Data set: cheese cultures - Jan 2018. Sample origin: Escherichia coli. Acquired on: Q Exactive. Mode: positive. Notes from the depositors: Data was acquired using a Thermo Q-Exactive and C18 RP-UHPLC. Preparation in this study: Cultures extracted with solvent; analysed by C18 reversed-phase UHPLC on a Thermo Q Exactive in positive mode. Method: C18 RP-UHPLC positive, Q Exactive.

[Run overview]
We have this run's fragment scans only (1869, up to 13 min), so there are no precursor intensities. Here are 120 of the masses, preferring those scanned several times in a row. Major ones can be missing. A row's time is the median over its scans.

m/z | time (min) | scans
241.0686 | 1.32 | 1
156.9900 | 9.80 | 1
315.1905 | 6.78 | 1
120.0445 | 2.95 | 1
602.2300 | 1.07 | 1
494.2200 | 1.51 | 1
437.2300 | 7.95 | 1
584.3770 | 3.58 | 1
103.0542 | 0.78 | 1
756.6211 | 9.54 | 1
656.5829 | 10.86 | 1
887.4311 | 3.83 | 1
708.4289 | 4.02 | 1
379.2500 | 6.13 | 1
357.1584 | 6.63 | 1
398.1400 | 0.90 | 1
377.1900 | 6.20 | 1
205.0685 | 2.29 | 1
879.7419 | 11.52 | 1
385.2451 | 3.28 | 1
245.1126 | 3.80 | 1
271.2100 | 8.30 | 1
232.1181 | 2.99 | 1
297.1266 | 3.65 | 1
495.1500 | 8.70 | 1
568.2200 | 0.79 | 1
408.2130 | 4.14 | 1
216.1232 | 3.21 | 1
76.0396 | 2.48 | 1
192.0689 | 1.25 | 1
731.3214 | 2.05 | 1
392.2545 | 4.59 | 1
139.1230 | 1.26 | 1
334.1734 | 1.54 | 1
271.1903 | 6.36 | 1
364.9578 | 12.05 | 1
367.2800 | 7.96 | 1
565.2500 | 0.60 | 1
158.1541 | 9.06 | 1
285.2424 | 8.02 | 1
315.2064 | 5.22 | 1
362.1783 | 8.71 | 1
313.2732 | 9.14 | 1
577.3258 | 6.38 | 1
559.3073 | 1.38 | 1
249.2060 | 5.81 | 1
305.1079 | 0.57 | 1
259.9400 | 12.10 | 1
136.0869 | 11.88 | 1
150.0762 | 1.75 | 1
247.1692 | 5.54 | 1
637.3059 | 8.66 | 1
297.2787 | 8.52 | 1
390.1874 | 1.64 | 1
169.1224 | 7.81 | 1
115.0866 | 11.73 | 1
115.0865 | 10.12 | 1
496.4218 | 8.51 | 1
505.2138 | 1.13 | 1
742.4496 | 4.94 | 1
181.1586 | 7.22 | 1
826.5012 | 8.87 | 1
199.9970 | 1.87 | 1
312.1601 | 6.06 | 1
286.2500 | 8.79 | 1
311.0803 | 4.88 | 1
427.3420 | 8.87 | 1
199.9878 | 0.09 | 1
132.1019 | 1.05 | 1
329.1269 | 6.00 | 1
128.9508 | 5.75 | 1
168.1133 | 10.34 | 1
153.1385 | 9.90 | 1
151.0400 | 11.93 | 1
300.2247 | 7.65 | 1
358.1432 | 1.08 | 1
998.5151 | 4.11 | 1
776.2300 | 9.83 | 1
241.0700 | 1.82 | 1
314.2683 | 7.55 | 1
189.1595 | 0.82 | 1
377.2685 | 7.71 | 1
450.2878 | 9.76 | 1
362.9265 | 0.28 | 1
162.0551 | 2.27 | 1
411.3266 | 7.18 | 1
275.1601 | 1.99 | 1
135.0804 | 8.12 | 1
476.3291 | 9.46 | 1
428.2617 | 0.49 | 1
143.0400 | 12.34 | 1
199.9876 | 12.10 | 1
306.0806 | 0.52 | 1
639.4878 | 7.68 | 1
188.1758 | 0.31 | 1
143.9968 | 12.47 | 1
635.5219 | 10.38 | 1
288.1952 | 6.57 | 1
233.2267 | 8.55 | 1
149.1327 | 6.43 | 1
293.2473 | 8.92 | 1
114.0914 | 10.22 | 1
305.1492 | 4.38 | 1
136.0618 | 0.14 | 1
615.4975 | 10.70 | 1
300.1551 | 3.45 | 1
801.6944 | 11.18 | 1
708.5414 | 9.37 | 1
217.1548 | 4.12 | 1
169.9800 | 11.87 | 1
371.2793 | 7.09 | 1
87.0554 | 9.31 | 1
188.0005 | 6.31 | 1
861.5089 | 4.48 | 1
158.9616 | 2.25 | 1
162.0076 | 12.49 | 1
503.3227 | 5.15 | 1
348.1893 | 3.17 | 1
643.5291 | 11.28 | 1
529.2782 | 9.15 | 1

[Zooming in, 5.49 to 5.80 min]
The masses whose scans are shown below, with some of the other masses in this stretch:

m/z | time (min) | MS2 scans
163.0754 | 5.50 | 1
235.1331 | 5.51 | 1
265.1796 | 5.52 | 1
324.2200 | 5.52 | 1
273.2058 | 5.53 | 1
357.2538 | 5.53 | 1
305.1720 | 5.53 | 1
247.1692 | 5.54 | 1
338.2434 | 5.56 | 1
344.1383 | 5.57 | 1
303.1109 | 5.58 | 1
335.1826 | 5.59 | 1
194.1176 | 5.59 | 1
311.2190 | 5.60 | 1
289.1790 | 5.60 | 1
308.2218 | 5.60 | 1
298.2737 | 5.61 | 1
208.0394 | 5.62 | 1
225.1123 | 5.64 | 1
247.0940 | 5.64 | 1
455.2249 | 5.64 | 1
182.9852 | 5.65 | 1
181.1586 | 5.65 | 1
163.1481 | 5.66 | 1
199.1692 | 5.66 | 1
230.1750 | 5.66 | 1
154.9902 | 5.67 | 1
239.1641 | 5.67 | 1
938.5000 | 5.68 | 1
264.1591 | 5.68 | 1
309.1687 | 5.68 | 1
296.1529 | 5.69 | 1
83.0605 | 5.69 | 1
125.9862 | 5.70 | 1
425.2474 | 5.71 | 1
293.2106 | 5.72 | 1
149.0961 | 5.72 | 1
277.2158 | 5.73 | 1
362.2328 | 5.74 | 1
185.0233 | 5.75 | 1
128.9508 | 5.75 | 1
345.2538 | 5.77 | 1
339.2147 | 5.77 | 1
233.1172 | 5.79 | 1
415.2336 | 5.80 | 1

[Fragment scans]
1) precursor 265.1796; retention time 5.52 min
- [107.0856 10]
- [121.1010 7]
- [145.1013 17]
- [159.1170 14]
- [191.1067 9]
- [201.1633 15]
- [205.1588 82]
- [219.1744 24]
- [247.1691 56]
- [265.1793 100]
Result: Level 3: related to the [M+H-H2O]+ ion of 5-(6-Methyl-6-hydroxyheptyl)furan-2(5H)-one, CC(C)(O)CCCCCC1C=CC(=O)O1, with +C4H6O (+70.0419 Da). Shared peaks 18, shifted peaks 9. That gives C16H25O3+. The link is tentative.
Peak formulas, by exact mass:
- 107.0856 C8H11+ (loss of C8H14O3)
- 121.1010 C9H13+ (loss of C7H12O3)
- 159.1170 C12H15+ (loss of C4H10O3)
- 191.1067 C12H15O2+ (loss of C4H10O)
- 205.1588 C14H21O+ (loss of C2H4O2)
- 219.1744 C15H23O+ (loss of CH2O2)
- 247.1691 C16H23O2+ (loss of H2O)
- 265.1793 C16H25O3+ precursor

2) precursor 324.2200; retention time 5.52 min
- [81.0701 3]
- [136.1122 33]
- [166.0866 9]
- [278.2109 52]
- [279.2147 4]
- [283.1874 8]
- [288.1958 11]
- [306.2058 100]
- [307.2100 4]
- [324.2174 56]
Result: Small ions: 136.1122 C9H14N+. No confident formula. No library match.

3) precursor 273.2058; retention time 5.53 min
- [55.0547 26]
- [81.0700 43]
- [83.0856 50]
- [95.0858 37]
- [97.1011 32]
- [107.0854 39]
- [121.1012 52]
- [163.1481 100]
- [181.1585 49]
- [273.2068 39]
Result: Composition C15H29O4+; not identified further.
Peak formulas, by exact mass:
- 55.0547 C4H7+
- 81.0700 C6H9+ (loss of C9H20O4)
- 83.0856 C6H11+ (loss of C9H18O4)
- 95.0858 C7H11+ (loss of C8H18O4)
- 97.1011 C7H13+ (loss of C8H16O4)
- 107.0854 C8H11+
- 121.1012 C9H13+
- 163.1481 C12H19+
- 181.1585 C12H21O+ (loss of C3H8O3)
- 273.2068 C15H29O4+ precursor

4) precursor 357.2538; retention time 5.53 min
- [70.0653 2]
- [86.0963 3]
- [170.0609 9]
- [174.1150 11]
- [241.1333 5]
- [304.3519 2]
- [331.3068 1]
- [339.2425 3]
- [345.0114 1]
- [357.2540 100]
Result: Tentative composition C22H33N2O2+.
Peak formulas, by exact mass:
- 70.0653 C4H8N+
- 86.0963 C5H12N+
- 170.0609 C11H8NO+ (loss of C11H25NO)
- 174.1150 C11H14N2+•
- 241.1333 C15H17N2O+ (loss of C7H16O)
- 339.2425 C22H31N2O+ (loss of H2O)
- 357.2540 C22H33N2O2+ precursor

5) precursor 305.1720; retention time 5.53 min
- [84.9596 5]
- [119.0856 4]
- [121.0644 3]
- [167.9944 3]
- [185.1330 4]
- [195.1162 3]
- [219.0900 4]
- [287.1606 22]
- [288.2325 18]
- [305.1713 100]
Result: Tentative composition C16H26NaO4+.
Peak formulas, by exact mass:
- 119.0856 C9H11+ (loss of C7H15NaO4)
- 121.0644 C8H9O+ (loss of C8H17NaO3)
- 185.1330 C14H17+
- 195.1162 C15H15+
- 287.1606 C16H24NaO3+ (loss of H2O)
- 305.1713 C16H26NaO4+ precursor

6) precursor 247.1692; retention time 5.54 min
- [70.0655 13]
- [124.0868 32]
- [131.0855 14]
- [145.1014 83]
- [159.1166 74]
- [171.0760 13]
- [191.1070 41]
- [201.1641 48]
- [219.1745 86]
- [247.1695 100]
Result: Neutral losses: CO to 219.1745, CH2O2 to 201.1641, C4H8 to 191.1070. Small ions: 159.1166 C12H15+, 145.1014 C11H13+, 131.0855 C10H11+, 70.0655 C4H8N+. Often a marker: 70.0655 (proline immonium); isomers are possible. No confident formula. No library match.

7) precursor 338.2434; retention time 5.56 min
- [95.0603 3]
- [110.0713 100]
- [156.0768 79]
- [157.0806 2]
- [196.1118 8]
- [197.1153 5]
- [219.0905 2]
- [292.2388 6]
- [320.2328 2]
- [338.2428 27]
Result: [M+H]+ of C18H31N3O3; a weak lead is 2-(dodecanoylamino)-3-(1H-imidazol-5-yl)propanoic acid, CCCCCCCCCCCC(=O)NC(Cc1cnc[nH]1)C(=O)O or something close to it. Likely class: Carboxylic acids and derivatives.
Peak formulas, by exact mass:
- 110.0713 C5H8N3+
- 156.0768 C6H10N3O2+ (loss of C12H22O)
- 292.2388 C17H30N3O+ (loss of CH2O2)
- 338.2428 C18H32N3O3+ precursor

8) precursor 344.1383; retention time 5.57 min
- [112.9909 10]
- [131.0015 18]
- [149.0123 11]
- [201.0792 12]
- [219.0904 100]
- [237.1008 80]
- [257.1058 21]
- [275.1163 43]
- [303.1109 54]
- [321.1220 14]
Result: Likely metal adduct ion.

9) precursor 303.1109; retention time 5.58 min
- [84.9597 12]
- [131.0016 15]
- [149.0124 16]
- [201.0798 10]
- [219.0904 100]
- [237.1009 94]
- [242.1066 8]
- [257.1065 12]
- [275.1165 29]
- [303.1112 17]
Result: Likely metal adduct ion.

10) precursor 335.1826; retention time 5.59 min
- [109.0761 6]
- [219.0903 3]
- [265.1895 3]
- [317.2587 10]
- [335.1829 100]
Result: Tentative composition C17H28NaO5+. This ion alone may not settle the call.

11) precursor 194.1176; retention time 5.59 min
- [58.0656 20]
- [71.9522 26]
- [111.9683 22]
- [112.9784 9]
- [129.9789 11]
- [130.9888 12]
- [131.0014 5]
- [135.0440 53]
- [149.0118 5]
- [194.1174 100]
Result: C11H16NO2+; most likely C11H16NO2 as [M]+. No structure assigned.

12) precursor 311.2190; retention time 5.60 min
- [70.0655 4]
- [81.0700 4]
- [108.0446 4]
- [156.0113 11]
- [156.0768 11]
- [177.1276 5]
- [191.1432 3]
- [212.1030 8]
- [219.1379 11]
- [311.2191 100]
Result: Small ions: 156.0768 C6H10N3O2+, 108.0446 C6H6NO+, 81.0700 C6H9+, 70.0655 C4H8N+. Often a marker: 70.0655 (proline immonium); isomers are possible. No confident formula. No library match.

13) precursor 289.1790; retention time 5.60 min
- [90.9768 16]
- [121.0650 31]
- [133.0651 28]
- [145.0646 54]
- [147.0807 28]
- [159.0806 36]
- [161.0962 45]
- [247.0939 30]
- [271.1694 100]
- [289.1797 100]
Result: Tentative composition C18H25O3+.
Peak formulas, by exact mass:
- 121.0650 C8H9O+ (loss of C10H16O2)
- 133.0651 C9H9O+ (loss of C9H16O2)
- 145.0646 C10H9O+ (loss of C8H16O2)
- 147.0807 C10H11O+ (loss of C8H14O2)
- 159.0806 C11H11O+ (loss of C7H14O2)
- 161.0962 C11H13O+ (loss of C7H12O2)
- 271.1694 C18H23O2+ (loss of H2O)
- 289.1797 C18H25O3+ precursor

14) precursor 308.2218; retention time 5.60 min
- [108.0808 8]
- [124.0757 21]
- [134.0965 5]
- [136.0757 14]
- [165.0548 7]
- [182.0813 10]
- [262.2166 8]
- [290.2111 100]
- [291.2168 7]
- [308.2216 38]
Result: C18H30NO3+; most likely C18H29NO3 as [M+H]+. No structure assigned.
Peak formulas, by exact mass:
- 108.0808 C7H10N+
- 124.0757 C7H10NO+ (loss of C11H20O2)
- 134.0965 C9H12N+ (loss of C9H18O3)
- 136.0757 C8H10NO+ (loss of C10H20O2)
- 165.0548 C9H9O3+ (loss of C9H21N)
- 182.0813 C9H12NO3+ (loss of C9H18)
- 262.2166 C17H28NO+ (loss of CH2O2)
- 290.2111 C18H28NO2+ (loss of H2O)
- 308.2216 C18H30NO3+ precursor

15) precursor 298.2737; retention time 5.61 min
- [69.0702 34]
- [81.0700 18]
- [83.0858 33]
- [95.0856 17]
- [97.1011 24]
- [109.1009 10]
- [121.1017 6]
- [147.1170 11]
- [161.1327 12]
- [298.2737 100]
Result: Composition C18H36NO2+; not identified further.
Peak formulas, by exact mass:
- 69.0702 C5H9+
- 81.0700 C6H9+
- 83.0858 C6H11+
- 95.0856 C7H11+
- 97.1011 C7H13+
- 109.1009 C8H13+ (loss of C10H23NO2)
- 121.1017 C9H13+
- 147.1170 C11H15+
- 161.1327 C12H17+
- 298.2737 C18H36NO2+ precursor

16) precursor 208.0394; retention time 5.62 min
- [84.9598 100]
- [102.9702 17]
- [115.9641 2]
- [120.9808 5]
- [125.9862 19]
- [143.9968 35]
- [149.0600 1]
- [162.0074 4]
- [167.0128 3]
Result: Reads as calcium adduct ion (CaC7H10N3O2+).

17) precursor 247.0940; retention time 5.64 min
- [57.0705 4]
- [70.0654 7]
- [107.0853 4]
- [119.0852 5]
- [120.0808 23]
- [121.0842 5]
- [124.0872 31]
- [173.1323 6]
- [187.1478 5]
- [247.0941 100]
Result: Small ions: 124.0872 C6H10N3+, 119.0852 C9H11+, 107.0853 C8H11+, 70.0654 C4H8N+, 57.0705 C4H9+. Often a marker: 70.0654 (proline immonium); isomers are possible. Candidate ion formulas, none certain: C10H11N6O2+ 0.80. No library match.

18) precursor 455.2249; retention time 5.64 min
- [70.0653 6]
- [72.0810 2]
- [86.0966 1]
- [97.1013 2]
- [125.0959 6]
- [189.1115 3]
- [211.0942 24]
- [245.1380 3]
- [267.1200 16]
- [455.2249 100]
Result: Small ions: 125.0959 C8H13O+, 97.1013 C7H13+, 86.0966 C5H12N+, 72.0810 C4H10N+, 70.0653 C4H8N+. Often a marker: 70.0653 (proline immonium); isomers are possible. No confident formula. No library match.

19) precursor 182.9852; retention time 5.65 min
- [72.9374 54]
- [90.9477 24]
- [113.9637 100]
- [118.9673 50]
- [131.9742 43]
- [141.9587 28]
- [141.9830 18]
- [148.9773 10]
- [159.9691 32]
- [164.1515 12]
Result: Likely inorganic or metal-containing ion.

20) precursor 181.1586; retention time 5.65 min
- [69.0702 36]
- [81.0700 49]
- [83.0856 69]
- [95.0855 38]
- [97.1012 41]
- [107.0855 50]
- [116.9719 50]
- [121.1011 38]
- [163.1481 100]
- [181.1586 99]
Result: Composition C12H21O+; not identified further.
Peak formulas, by exact mass:
- 69.0702 C5H9+ (loss of C7H12O)
- 81.0700 C6H9+ (loss of C6H12O)
- 83.0856 C6H11+ (loss of C6H10O)
- 95.0855 C7H11+ (loss of C5H10O)
- 97.1012 C7H13+ (loss of C5H8O)
- 107.0855 C8H11+ (loss of C4H10O)
- 121.1011 C9H13+ (loss of C3H8O)
- 163.1481 C12H19+ (loss of H2O)
- 181.1586 C12H21O+ precursor

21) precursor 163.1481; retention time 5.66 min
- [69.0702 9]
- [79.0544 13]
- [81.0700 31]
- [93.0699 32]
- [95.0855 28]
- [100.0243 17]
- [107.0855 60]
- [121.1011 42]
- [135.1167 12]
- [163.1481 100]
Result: Composition C12H19+; not identified further. Possibly formed in the source.
Peak formulas, by exact mass:
- 69.0702 C5H9+ (loss of C7H10)
- 79.0544 C6H7+ (loss of C6H12)
- 81.0700 C6H9+ (loss of C6H10)
- 93.0699 C7H9+ (loss of C5H10)
- 95.0855 C7H11+ (loss of C5H8)
- 107.0855 C8H11+ (loss of C4H8)
- 121.1011 C9H13+ (loss of C3H6)
- 135.1167 C10H15+ (loss of C2H4)
- 163.1481 C12H19+ precursor

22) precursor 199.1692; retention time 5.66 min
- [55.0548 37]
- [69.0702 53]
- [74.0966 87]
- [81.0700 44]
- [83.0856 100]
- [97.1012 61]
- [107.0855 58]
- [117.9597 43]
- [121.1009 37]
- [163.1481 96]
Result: [M+H]+ of C12H22O2; a weak lead is 5-Dodecanolide, CCCCCCCC1CCCC(=O)O1 or something close to it.
Peak formulas, by exact mass:
- 55.0548 C4H7+ (loss of C8H16O2)
- 69.0702 C5H9+ (loss of C7H14O2)
- 81.0700 C6H9+ (loss of C6H14O2)
- 83.0856 C6H11+ (loss of C6H12O2)
- 97.1012 C7H13+ (loss of C5H10O2)
- 107.0855 C8H11+
- 121.1009 C9H13+
- 163.1481 C12H19+ (loss of 2 H2O)
Structure candidates for C12H22O2 [M+H]+, most likely first:
- 5-Dodecanolide, CCCCCCCC1CCCC(=O)O1, p=0.14
- gamma-Dodecalactone, CCCCCCCCC1CCC(=O)O1, p=0.08
- 5-heptyl-3-methyloxolan-2-one, CCCCCCCC1CC(C)C(=O)O1, p=0.05
- 7-Hexyloxepan-2-one, CCCCCCC1CCCCC(=O)O1, p=0.05
- other, p=0.68

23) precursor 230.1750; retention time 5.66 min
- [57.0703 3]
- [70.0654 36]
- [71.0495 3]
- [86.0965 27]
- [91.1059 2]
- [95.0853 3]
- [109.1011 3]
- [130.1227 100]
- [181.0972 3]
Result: C12H24NO3+; most likely C12H23NO3 as [M+H]+. No structure assigned. Likely class: Carboxylic acids and derivatives.
Peak formulas, by exact mass:
- 70.0654 C4H8N+ (loss of C8H16O3)
- 86.0965 C5H12N+ (loss of C7H12O3)
- 130.1227 C7H16NO+ (loss of C5H8O2)

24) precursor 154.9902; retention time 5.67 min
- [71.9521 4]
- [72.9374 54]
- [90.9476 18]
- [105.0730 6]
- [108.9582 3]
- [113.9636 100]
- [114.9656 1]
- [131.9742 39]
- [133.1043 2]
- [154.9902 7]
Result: Likely inorganic or metal-containing ion.

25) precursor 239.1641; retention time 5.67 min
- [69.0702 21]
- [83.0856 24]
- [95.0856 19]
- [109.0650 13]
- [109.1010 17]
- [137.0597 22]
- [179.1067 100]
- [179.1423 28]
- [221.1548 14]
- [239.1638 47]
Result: Composition C14H23O3+; not identified further.
Peak formulas, by exact mass:
- 69.0702 C5H9+ (loss of C9H14O3)
- 83.0856 C6H11+ (loss of C8H12O3)
- 95.0856 C7H11+ (loss of C7H12O3)
- 109.0650 C7H9O+ (loss of C7H14O2)
- 109.1010 C8H13+ (loss of C6H10O3)
- 137.0597 C8H9O2+ (loss of C6H14O)
- 179.1067 C11H15O2+ (loss of C3H8O)
- 179.1423 C12H19O+ (loss of C2H4O2)
- 239.1638 C14H23O3+ precursor

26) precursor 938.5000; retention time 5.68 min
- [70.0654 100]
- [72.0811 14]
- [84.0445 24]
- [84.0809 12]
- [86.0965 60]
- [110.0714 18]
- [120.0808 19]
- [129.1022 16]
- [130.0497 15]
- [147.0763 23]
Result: Small ions: 147.0763 C5H11N2O3+, 130.0497 C5H8NO3+, 129.1022 C6H13N2O+, 120.0808 C8H10N+, 110.0714 C5H8N3+, 86.0965 C5H12N+, 84.0809 C5H10N+, 84.0445 C4H6NO+, 72.0811 C4H10N+, 70.0654 C4H8N+. Often a marker: 120.0808 (phenylalanine immonium), 110.0714 (histidine immonium), 86.0965 (leucine or isoleucine immonium); isomers are possible. No confident formula. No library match.

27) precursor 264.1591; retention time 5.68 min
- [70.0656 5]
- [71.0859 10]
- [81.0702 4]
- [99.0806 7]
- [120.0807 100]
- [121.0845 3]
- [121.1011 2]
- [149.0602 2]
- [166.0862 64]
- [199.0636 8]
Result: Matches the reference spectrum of Phe-C6:0. Formula C15H21NO3, ion [M+H]+, structure CCCCCC(=O)NC(Cc1ccccc1)C(=O)O.
Peak formulas, by exact mass:
- 71.0859 C5H11+ from *CCCCC
- 99.0806 C6H11O+ from *C(=O)CCCCC
- 120.0807 C8H10N+ phenylalanine immonium
- 149.0602 C9H9O2+ from *C(Cc1ccccc1)C(=O)O
- 166.0862 C9H12NO2+ from *NC(Cc1ccccc1)C(=O)O

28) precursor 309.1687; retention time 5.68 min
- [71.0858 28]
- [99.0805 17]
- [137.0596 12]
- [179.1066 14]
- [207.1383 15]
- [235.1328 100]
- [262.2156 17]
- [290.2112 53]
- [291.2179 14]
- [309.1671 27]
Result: Small ions: 99.0805 C6H11O+, 71.0858 C5H11+. No confident formula. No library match.

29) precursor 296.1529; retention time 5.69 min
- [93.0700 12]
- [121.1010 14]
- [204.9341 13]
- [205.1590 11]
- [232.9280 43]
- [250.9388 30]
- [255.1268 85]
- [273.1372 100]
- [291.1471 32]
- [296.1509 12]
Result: Small ions: 121.1010 C9H13+, 93.0700 C7H9+. No confident formula. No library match.

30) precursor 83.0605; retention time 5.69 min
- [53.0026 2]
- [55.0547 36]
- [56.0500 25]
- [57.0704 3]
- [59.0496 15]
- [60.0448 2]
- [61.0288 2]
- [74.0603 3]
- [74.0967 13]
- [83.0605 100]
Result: C4H7N2+; most likely C4H6N2 as [M+H]+. No structure assigned.

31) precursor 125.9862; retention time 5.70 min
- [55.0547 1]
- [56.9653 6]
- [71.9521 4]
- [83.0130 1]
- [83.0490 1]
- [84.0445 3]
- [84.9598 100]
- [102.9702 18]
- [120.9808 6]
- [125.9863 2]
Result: Reads as calcium adduct ion (CaC3H4NO2+).

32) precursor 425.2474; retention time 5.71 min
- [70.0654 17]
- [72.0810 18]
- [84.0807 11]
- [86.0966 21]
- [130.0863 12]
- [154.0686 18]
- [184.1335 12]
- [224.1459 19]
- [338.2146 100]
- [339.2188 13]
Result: Small ions: 130.0863 C6H12NO2+, 86.0966 C5H12N+, 84.0807 C5H10N+, 72.0810 C4H10N+, 70.0654 C4H8N+. Often a marker: 86.0966 (leucine or isoleucine immonium), 70.0654 (proline immonium); isomers are possible. Candidate ion formulas, none certain: C22H37N2O4S+ 0.28. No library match.

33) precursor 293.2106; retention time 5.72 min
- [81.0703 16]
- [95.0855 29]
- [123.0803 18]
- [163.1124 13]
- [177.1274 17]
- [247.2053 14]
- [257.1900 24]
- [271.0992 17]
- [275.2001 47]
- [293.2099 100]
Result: Composition C18H29O3+; not identified further.
Peak formulas, by exact mass:
- 81.0703 C6H9+
- 95.0855 C7H11+ (loss of C11H18O3)
- 123.0803 C8H11O+ (loss of C10H18O2)
- 163.1124 C11H15O+ (loss of C7H14O2)
- 177.1274 C12H17O+ (loss of C6H12O2)
- 247.2053 C17H27O+ (loss of CH2O2)
- 257.1900 C18H25O+ (loss of 2 H2O)
- 275.2001 C18H27O2+ (loss of H2O)
- 293.2099 C18H29O3+ precursor

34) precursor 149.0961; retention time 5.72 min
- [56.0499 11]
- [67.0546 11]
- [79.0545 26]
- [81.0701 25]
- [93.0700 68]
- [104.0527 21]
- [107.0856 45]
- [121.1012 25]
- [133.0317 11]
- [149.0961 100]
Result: Composition C10H13O+; not identified further.
Peak formulas, by exact mass:
- 67.0546 C5H7+ (loss of C5H6O)
- 79.0545 C6H7+ (loss of C4H6O)
- 81.0701 C6H9+ (loss of C4H4O)
- 93.0700 C7H9+ (loss of C3H4O)
- 107.0856 C8H11+ (loss of C2H2O)
- 121.1012 C9H13+ (loss of CO)
- 149.0961 C10H13O+ precursor

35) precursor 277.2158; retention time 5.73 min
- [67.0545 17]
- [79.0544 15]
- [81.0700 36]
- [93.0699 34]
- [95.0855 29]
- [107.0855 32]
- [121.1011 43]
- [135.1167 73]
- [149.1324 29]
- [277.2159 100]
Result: Composition C18H29O2+; not identified further. Likely class: Fatty Acyls.
Peak formulas, by exact mass:
- 67.0545 C5H7+
- 79.0544 C6H7+ (loss of C12H22O2)
- 81.0700 C6H9+ (loss of C12H20O2)
- 93.0699 C7H9+ (loss of C11H20O2)
- 95.0855 C7H11+ (loss of C11H18O2)
- 107.0855 C8H11+ (loss of C10H18O2)
- 121.1011 C9H13+ (loss of C9H16O2)
- 135.1167 C10H15+ (loss of C8H14O2)
- 149.1324 C11H17+ (loss of C7H12O2)
- 277.2159 C18H29O2+ precursor

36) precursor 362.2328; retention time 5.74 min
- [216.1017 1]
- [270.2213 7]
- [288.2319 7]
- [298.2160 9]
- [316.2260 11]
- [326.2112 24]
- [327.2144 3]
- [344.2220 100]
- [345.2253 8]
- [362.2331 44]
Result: C21H32NO4+; most likely C21H31NO4 as [M+H]+. No structure assigned.
Peak formulas, by exact mass:
- 270.2213 C19H28N+ (loss of C2H4O4)
- 288.2319 C19H30NO+ (loss of C2H2O3)
- 298.2160 C20H28NO+ (loss of CH2O2 + H2O)
- 316.2260 C20H30NO2+ (loss of CH2O2)
- 326.2112 C21H28NO2+ (loss of 2 H2O)
- 344.2220 C21H30NO3+ (loss of H2O)
- 362.2331 C21H32NO4+ precursor

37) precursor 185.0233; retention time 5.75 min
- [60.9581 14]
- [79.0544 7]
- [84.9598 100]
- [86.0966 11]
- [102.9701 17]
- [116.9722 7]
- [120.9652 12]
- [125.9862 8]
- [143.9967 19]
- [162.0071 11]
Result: Reads as calcium adduct ion (CaC5H9N2O3+).

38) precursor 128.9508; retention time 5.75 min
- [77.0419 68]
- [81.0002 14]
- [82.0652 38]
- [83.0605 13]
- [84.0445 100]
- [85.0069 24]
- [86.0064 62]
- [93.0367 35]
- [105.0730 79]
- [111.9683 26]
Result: No confident formula. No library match.

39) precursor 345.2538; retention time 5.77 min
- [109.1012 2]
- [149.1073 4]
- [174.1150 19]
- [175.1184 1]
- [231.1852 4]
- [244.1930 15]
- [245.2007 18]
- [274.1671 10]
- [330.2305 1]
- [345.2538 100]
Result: C21H33N2O2+; most likely C21H32N2O2 as [M+H]+. No structure assigned.
Peak formulas, by exact mass:
- 109.1012 C8H13+
- 149.1073 C9H13N2+ (loss of C12H20O2)
- 174.1150 C11H14N2+•
- 231.1852 C15H23N2+ (loss of C6H10O2)
- 244.1930 C16H24N2+•
- 245.2007 C16H25N2+ (loss of C5H8O2)
- 274.1671 C16H22N2O2+•
- 345.2538 C21H33N2O2+ precursor

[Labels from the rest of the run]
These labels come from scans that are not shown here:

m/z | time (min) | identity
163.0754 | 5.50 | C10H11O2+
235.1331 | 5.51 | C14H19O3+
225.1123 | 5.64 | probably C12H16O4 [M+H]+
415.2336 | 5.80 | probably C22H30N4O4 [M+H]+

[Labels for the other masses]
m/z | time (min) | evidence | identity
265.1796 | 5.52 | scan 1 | C16H25O3+
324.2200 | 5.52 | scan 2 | unknown
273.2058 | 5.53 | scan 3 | C15H29O4+
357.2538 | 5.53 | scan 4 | tentatively C22H33N2O2+
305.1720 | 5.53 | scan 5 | tentatively C16H26NaO4+
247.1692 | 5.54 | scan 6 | unknown
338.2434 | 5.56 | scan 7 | tentatively 2-(dodecanoylamino)-3-(1H-imidazol-5-yl)propanoic acid or an isomer, C18H31N3O3 [M+H]+
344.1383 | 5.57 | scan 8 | probably a metal adduct ion
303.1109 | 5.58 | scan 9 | probably a metal adduct ion
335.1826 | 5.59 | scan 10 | tentatively C17H28NaO5+
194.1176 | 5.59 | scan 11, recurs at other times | probably C11H16NO2 [M]+ (perhaps background, or a peak's tail)
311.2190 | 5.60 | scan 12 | unknown
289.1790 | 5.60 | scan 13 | tentatively C18H25O3+
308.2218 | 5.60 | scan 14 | probably C18H29NO3 [M+H]+
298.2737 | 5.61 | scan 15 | C18H36NO2+
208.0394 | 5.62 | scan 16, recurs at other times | probably a calcium adduct ion (perhaps background, or a peak's tail)
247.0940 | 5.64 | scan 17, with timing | probably [M+Na]+ of the molecule that gives 225.1123 (C12H16O4)
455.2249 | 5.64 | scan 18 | unknown
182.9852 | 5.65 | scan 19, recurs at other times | probably an inorganic or metal-containing ion (perhaps background, or a peak's tail)
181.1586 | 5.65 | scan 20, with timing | probably [M+H-H2O]+ of the molecule that gives 199.1692 (tentatively 5-Dodecanolide or an isomer)
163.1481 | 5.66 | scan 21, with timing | probably [M+H-2H2O]+ of the molecule that gives 199.1692 (tentatively 5-Dodecanolide or an isomer)
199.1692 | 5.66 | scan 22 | tentatively 5-Dodecanolide or an isomer, C12H22O2 [M+H]+
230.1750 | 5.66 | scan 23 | probably C12H23NO3 [M+H]+
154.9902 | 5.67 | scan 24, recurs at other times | probably an inorganic or metal-containing ion (perhaps background, or a peak's tail)
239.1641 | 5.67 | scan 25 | C14H23O3+
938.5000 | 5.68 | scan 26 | unknown
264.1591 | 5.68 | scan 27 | putatively Phe-C6:0, C15H21NO3 [M+H]+
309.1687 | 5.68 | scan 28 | unknown
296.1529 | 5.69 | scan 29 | unknown
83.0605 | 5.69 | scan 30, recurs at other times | probably C4H6N2 [M+H]+ (perhaps background, or a peak's tail)
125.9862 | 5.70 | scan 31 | probably a calcium adduct ion
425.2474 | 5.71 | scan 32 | unknown
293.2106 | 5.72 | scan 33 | C18H29O3+
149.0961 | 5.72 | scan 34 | C10H13O+
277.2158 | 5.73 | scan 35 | C18H29O2+
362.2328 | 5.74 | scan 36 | probably C21H31NO4 [M+H]+
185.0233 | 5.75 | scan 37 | probably a calcium adduct ion
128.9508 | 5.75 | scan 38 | unknown
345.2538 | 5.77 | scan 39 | probably C21H32N2O2 [M+H]+
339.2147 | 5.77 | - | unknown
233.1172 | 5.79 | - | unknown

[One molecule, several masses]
- At 5.64 min, 2 masses probably come from one molecule, C12H16O4: 225.1123 [M+H]+ and 247.0940 [M+Na]+.
- At 5.66 min, 3 masses probably come from one molecule, tentatively 5-Dodecanolide or an isomer (C12H22O2): 199.1692 [M+H]+, 181.1586 [M+H-H2O]+ and 163.1481 [M+H-2H2O]+.